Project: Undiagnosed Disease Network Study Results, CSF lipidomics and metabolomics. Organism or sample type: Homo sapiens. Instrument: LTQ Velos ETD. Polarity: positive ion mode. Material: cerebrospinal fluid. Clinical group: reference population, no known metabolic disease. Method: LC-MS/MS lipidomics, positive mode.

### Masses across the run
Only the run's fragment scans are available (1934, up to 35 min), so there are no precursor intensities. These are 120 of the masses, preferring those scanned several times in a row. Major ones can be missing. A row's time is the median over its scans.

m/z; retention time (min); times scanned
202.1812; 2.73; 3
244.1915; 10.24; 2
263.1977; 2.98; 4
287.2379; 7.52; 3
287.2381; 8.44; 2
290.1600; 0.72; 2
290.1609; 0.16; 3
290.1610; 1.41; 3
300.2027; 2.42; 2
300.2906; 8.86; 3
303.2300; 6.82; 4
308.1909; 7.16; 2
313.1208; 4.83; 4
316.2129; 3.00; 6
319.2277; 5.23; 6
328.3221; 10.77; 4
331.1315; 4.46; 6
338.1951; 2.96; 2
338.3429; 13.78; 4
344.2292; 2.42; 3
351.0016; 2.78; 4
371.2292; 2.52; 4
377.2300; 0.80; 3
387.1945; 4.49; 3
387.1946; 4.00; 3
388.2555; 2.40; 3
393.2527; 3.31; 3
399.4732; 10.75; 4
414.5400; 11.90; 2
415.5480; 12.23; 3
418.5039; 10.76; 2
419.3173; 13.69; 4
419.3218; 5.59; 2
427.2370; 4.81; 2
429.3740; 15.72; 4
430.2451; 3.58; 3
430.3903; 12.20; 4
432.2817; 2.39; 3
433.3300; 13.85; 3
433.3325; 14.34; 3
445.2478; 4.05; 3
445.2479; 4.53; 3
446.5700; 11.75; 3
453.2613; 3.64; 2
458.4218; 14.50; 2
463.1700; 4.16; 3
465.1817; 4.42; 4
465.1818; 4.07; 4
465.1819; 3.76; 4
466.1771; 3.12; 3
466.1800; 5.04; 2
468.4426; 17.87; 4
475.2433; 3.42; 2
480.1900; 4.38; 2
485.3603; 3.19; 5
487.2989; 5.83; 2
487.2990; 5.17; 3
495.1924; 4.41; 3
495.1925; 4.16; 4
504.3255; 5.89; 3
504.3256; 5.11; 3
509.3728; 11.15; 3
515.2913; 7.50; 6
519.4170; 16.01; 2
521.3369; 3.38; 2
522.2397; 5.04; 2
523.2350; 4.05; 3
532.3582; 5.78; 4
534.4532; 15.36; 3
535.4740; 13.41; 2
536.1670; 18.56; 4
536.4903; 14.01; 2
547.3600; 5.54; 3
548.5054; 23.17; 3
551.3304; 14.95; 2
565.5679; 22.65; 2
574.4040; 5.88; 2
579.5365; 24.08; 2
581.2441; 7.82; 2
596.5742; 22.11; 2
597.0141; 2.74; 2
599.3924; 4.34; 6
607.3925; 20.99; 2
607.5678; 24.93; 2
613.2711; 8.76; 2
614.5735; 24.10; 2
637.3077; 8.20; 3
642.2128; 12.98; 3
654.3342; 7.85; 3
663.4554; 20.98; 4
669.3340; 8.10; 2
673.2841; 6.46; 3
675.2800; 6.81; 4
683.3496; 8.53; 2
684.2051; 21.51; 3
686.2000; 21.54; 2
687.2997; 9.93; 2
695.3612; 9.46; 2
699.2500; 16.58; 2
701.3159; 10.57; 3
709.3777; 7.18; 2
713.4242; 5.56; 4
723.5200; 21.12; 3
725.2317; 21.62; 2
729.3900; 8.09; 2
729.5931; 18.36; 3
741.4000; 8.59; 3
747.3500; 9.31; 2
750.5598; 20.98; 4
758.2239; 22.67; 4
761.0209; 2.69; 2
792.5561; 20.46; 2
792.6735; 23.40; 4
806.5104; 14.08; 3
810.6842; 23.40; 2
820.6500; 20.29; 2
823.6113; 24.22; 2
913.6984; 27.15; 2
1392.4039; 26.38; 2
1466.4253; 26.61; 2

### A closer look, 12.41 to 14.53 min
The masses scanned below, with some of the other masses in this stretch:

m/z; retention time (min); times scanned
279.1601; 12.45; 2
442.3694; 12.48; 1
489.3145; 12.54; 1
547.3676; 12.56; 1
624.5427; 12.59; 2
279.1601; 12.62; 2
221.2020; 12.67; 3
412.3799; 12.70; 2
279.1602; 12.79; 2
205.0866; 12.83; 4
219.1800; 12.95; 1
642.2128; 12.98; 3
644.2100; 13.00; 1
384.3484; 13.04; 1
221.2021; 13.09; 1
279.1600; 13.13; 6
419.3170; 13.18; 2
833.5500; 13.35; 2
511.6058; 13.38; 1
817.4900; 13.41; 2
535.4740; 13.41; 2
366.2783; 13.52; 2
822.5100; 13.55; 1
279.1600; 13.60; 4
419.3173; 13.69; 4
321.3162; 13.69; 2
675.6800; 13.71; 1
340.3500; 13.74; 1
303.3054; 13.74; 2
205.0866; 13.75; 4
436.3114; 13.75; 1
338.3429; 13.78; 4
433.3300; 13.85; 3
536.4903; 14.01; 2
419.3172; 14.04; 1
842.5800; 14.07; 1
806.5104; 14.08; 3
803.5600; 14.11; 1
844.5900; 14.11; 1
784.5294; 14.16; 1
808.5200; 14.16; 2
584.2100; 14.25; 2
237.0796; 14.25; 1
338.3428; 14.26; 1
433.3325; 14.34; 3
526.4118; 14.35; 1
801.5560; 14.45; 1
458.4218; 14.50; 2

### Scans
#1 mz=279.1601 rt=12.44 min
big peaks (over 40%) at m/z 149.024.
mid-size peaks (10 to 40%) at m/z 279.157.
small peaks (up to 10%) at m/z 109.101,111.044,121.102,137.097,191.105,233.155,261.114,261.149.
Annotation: Tentatively Dibutyl phthalate, CCCCOC(=O)c1ccccc1C(=O)OCCCC or a related isomer (C16H22O4, [M+H]+). Class: Benzene and substituted derivatives.
Fragment ions:
  149.024: C8H5O3+
  279.157: precursor

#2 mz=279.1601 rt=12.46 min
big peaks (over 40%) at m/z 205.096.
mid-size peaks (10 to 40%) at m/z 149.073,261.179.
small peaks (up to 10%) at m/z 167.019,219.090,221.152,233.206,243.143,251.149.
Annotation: The ion is C16H23O4+. A better scan would help confirm this. Some main peaks are unassigned, so the spectrum may be mixed.

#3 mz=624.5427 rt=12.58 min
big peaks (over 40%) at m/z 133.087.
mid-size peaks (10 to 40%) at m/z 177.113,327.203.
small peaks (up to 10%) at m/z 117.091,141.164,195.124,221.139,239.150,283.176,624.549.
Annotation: Ion formula probably C34H74NO8+.
Fragment ions:
  239.150: C10H23O6+
  283.176: C12H27O7+
  327.203: C14H31O8+
  624.549: precursor
Candidates for C34H70O8 [M+NH4]+, with the chance of each:
  CCCCCCCCCCOCCOCCOCCOCCOCCOCCOCCOCCCCCCCCCC: 0.29
  not listed: 0.71

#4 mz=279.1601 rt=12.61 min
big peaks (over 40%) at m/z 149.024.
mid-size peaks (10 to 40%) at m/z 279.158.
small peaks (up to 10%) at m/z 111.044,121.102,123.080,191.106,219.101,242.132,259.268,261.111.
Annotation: C16H23O4+; most likely C16H22O4 as [M+H]+. No structure assigned. Class: Benzene and substituted derivatives.
Fragment ions:
  123.080: C8H11O+
  149.024: C8H5O3+
  279.158: precursor

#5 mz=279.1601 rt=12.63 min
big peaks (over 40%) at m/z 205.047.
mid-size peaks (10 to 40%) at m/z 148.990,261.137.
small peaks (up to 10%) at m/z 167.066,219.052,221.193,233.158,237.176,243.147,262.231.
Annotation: The ion is C16H23O4+. A better scan would help confirm this. Some main peaks are unassigned, so the spectrum may be mixed.

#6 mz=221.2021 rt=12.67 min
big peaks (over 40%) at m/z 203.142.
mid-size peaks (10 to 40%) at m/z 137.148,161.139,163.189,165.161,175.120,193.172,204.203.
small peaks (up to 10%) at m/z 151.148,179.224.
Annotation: Mass differences fit C2H4 to 193.172. Fragments with one fitting formula: 151.148 C11H19+. Formula: undetermined. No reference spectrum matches.

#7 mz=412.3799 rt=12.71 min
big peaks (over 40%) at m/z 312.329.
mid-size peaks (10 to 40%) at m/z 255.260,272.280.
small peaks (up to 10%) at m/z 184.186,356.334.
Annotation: Candidate ion formulas, none certain: C25H50NO3+ 0.60. If right, neutral C25H49NO3, [M+H]+. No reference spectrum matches.

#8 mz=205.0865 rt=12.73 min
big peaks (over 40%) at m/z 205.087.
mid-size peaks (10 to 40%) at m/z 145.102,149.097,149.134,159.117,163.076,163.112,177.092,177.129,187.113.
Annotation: Ion formula probably C12H13O3+. A better scan would help confirm this.

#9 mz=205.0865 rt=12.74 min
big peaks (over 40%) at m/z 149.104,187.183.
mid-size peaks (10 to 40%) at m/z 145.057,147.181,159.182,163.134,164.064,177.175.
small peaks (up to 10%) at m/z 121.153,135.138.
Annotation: Ion formula probably C12H13O3+. A better scan would help confirm this. Some main peaks are unassigned, so the spectrum may be mixed.

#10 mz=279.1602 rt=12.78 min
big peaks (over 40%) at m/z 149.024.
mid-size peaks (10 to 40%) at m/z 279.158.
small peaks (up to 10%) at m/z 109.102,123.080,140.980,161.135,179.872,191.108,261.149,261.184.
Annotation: Tentatively Dibutyl phthalate, CCCCOC(=O)c1ccccc1C(=O)OCCCC or a related isomer (C16H22O4, [M+H]+). Class: Benzene and substituted derivatives.
Fragment ions:
  149.024: C8H5O3+
  279.158: precursor

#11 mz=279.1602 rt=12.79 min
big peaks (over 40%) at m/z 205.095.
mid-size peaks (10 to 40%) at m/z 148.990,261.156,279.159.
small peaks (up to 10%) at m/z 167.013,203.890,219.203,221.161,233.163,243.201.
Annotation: Ion formula probably C16H23O4+. A better scan would help confirm this. Some main peaks are unassigned, so the spectrum may be mixed.

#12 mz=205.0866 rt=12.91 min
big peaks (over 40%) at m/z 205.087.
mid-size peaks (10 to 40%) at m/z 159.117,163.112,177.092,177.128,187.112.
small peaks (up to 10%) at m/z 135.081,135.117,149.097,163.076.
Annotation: Ion formula probably C12H13O3+. A better scan would help confirm this.

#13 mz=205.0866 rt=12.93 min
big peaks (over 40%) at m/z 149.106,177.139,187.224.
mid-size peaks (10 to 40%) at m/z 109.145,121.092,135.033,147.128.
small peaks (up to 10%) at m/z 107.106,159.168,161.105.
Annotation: The ion is C12H13O3+. A better scan would help confirm this. Some main peaks are unassigned, so the spectrum may be mixed.

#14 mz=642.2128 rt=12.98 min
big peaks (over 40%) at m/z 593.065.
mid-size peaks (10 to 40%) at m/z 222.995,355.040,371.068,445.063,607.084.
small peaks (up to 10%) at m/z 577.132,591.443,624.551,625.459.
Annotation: Reads as siloxane background ion. A better scan would help confirm this.

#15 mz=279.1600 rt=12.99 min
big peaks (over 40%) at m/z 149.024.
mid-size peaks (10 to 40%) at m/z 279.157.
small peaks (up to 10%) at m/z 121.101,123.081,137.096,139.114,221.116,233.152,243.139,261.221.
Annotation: Tentatively Dibutyl phthalate, CCCCOC(=O)c1ccccc1C(=O)OCCCC or a related isomer (C16H22O4, [M+H]+). Class: Benzene and substituted derivatives.
Fragment ions:
  149.024: C8H5O3+
  279.157: precursor

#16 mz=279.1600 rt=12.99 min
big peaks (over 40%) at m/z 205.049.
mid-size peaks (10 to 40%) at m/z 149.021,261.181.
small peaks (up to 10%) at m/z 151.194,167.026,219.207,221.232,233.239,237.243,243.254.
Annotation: The ion is C16H23O4+. A better scan would help confirm this. Some main peaks are unassigned, so the spectrum may be mixed.

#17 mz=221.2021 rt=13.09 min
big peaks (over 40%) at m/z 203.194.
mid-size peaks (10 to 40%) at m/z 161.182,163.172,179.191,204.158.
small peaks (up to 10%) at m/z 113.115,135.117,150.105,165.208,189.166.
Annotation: Mass differences fit C2H2O to 179.191, C2H4O2 to 161.182. Fragments with one fitting formula: 135.117 C10H15+. Formula: undetermined. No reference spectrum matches.

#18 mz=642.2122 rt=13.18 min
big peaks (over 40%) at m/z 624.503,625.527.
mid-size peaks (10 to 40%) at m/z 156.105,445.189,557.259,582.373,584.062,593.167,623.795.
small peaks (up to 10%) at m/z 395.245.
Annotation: Reads as siloxane background ion. A better scan would help confirm this.

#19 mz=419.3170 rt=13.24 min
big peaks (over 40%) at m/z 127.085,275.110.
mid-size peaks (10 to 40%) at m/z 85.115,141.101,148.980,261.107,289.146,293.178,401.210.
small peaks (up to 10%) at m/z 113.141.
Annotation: Ion formula probably C26H43O4+. A better scan would help confirm this. Some main peaks are unassigned, so the spectrum may be mixed.

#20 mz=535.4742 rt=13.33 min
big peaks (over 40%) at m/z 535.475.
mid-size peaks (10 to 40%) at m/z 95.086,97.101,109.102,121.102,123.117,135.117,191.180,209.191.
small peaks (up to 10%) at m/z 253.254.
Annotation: Ion formula probably C34H63O4+.
Fragment ions:
  95.086: C7H11+
  97.101: C7H13+
  109.102: C8H13+
  121.102: C9H13+
  123.117: C9H15+
  135.117: C10H15+
  191.180: C14H23+
  209.191: C14H25O+
  253.254: C17H33O+
  535.475: precursor

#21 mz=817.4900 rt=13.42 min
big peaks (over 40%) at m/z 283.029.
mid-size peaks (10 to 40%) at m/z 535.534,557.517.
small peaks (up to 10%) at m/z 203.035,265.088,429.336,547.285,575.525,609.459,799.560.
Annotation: C40H75NaO13P+; most likely C40H75O13P as [M+Na]+. No structure assigned. Class: Glycerophospholipids. A better scan would help confirm this.
Fragment ions:
  575.525: C34H71O6+

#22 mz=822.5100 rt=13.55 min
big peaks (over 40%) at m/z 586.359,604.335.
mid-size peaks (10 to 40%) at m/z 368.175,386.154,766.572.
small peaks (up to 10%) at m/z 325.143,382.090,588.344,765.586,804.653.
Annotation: Ion formula probably C48H69N3NaO7+. A better scan would help confirm this.

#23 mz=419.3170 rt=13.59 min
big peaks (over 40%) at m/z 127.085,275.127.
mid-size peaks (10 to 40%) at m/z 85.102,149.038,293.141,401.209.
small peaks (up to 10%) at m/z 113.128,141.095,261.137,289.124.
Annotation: Ion formula probably C26H43O4+. A better scan would help confirm this. Some main peaks are unassigned, so the spectrum may be mixed.

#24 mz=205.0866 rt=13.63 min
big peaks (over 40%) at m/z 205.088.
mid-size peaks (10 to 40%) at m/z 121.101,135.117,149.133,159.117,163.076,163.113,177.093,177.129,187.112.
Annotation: The ion is C12H13O3+. A better scan would help confirm this.

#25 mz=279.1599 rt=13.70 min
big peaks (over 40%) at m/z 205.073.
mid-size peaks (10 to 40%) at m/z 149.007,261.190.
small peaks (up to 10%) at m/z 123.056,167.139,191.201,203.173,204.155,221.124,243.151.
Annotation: The ion is C16H23O4+. A better scan would help confirm this. Some main peaks are unassigned, so the spectrum may be mixed.

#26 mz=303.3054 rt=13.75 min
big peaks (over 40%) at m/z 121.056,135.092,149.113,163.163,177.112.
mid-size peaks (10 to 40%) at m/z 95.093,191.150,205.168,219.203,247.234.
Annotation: The ion is C22H39+. A better scan would help confirm this.

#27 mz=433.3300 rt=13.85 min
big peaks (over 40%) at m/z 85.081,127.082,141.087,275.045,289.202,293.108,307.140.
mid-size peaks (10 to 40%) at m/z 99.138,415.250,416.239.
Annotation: Ion formula probably C27H45O4+. A better scan would help confirm this. Some main peaks are unassigned, so the spectrum may be mixed.

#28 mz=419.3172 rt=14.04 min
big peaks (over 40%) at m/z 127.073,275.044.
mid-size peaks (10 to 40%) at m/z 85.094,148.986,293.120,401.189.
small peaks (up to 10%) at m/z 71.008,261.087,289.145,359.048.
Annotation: Ion formula probably C26H43O4+. A better scan would help confirm this. Some main peaks are unassigned, so the spectrum may be mixed.

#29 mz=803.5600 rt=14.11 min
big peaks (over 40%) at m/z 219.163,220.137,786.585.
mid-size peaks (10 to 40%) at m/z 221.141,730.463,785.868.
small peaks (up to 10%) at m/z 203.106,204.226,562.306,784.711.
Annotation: Ion formula probably C48H73N4O6+. What was isolated is the M+2 isotope of that ion.

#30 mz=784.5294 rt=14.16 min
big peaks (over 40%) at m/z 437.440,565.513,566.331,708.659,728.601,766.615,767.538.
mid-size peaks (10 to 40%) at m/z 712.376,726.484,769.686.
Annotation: Ion formula probably C48H70N3O6+. Another ion of the same compound would help confirm this.

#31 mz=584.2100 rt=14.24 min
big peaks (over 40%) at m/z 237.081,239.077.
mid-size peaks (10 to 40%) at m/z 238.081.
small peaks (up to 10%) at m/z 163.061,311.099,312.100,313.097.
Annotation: Candidate ion formulas, none certain: C28H35NNaO11+ 0.33. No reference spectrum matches.

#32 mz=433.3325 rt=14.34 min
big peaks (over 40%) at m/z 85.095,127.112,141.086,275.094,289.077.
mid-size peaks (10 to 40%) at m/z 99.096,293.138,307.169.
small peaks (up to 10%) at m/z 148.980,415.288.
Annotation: Ion formula probably C27H45O4+. A better scan would help confirm this. Some main peaks are unassigned, so the spectrum may be mixed.

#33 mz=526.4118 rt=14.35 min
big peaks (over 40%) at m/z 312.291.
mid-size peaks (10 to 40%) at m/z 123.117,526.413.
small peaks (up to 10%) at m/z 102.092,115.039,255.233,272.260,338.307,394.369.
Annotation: Candidate ion formulas, none certain: C30H56NO6+ 0.71. If C30H56NO6+: assigned ions: 338.307 C21H40NO2+, 312.291 C19H38NO2+, 255.233 C16H31O2+, 123.117 C9H15+. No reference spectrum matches.

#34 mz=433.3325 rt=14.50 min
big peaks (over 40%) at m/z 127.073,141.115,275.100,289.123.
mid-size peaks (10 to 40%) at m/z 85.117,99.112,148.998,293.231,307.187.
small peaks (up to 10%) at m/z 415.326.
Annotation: Ion formula probably C27H45O4+. A better scan would help confirm this. Some main peaks are unassigned, so the spectrum may be mixed.

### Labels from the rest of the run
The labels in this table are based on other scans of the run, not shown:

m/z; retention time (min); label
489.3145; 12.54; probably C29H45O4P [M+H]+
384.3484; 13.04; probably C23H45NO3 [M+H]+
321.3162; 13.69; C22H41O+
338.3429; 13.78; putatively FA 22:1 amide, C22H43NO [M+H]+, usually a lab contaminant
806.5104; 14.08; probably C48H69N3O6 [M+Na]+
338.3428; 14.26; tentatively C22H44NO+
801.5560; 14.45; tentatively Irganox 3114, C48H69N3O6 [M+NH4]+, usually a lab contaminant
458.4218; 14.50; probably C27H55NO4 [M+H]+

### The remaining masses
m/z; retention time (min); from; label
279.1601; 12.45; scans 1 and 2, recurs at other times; tentatively Dibutyl phthalate or an isomer, C16H22O4 [M+H]+, usually a lab contaminant (perhaps background, or a peak's tail)
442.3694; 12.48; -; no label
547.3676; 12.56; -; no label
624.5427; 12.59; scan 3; tentatively C34H74NO8+
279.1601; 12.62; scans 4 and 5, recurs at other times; probably C16H22O4 [M+H]+ (perhaps background, or a peak's tail)
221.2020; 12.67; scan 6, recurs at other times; no label (perhaps background, or a peak's tail)
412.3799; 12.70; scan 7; no label
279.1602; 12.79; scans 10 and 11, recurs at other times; tentatively Dibutyl phthalate or an isomer, C16H22O4 [M+H]+, usually a lab contaminant (perhaps background, or a peak's tail)
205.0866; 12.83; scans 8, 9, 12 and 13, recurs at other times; tentatively C12H13O3+ (perhaps background, or a peak's tail)
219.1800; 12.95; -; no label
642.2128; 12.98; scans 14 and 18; probably a siloxane background ion
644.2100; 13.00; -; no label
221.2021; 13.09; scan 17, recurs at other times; no label (perhaps background, or a peak's tail)
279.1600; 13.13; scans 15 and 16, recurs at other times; tentatively Dibutyl phthalate or an isomer, C16H22O4 [M+H]+, usually a lab contaminant (perhaps background, or a peak's tail)
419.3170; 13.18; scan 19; tentatively C26H43O4+ (the spectrum may be mixed)
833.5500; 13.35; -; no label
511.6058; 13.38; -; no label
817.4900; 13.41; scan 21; probably C40H75O13P [M+Na]+
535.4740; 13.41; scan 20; tentatively C34H63O4+
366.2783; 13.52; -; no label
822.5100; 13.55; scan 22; tentatively C48H69N3NaO7+
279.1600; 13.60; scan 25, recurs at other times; probably C16H23O4+ (the spectrum may be mixed) (perhaps background, or a peak's tail)
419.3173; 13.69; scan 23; tentatively C26H43O4+ (the spectrum may be mixed)
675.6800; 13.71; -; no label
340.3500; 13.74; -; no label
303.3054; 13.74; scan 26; probably C22H39+
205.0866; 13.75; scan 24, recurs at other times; probably C12H13O3+ (perhaps background, or a peak's tail)
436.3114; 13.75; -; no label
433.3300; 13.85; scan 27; tentatively C27H45O4+ (the spectrum may be mixed)
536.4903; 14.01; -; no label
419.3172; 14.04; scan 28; tentatively C26H43O4+ (the spectrum may be mixed)
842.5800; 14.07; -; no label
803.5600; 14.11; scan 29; perhaps an isotope peak of C48H73N4O6+
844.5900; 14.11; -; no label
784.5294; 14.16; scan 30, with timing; probably [M+H]+ of the molecule that gives 806.5104 (C48H69N3O6)
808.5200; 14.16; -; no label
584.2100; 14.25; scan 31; no label
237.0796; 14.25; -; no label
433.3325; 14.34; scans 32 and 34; tentatively C27H45O4+ (the spectrum may be mixed)
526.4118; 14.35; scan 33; no label

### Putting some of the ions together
- At 14.08 min, 2 masses probably come from one molecule, C48H69N3O6: 806.5104 [M+Na]+ and 784.5294 [M+H]+.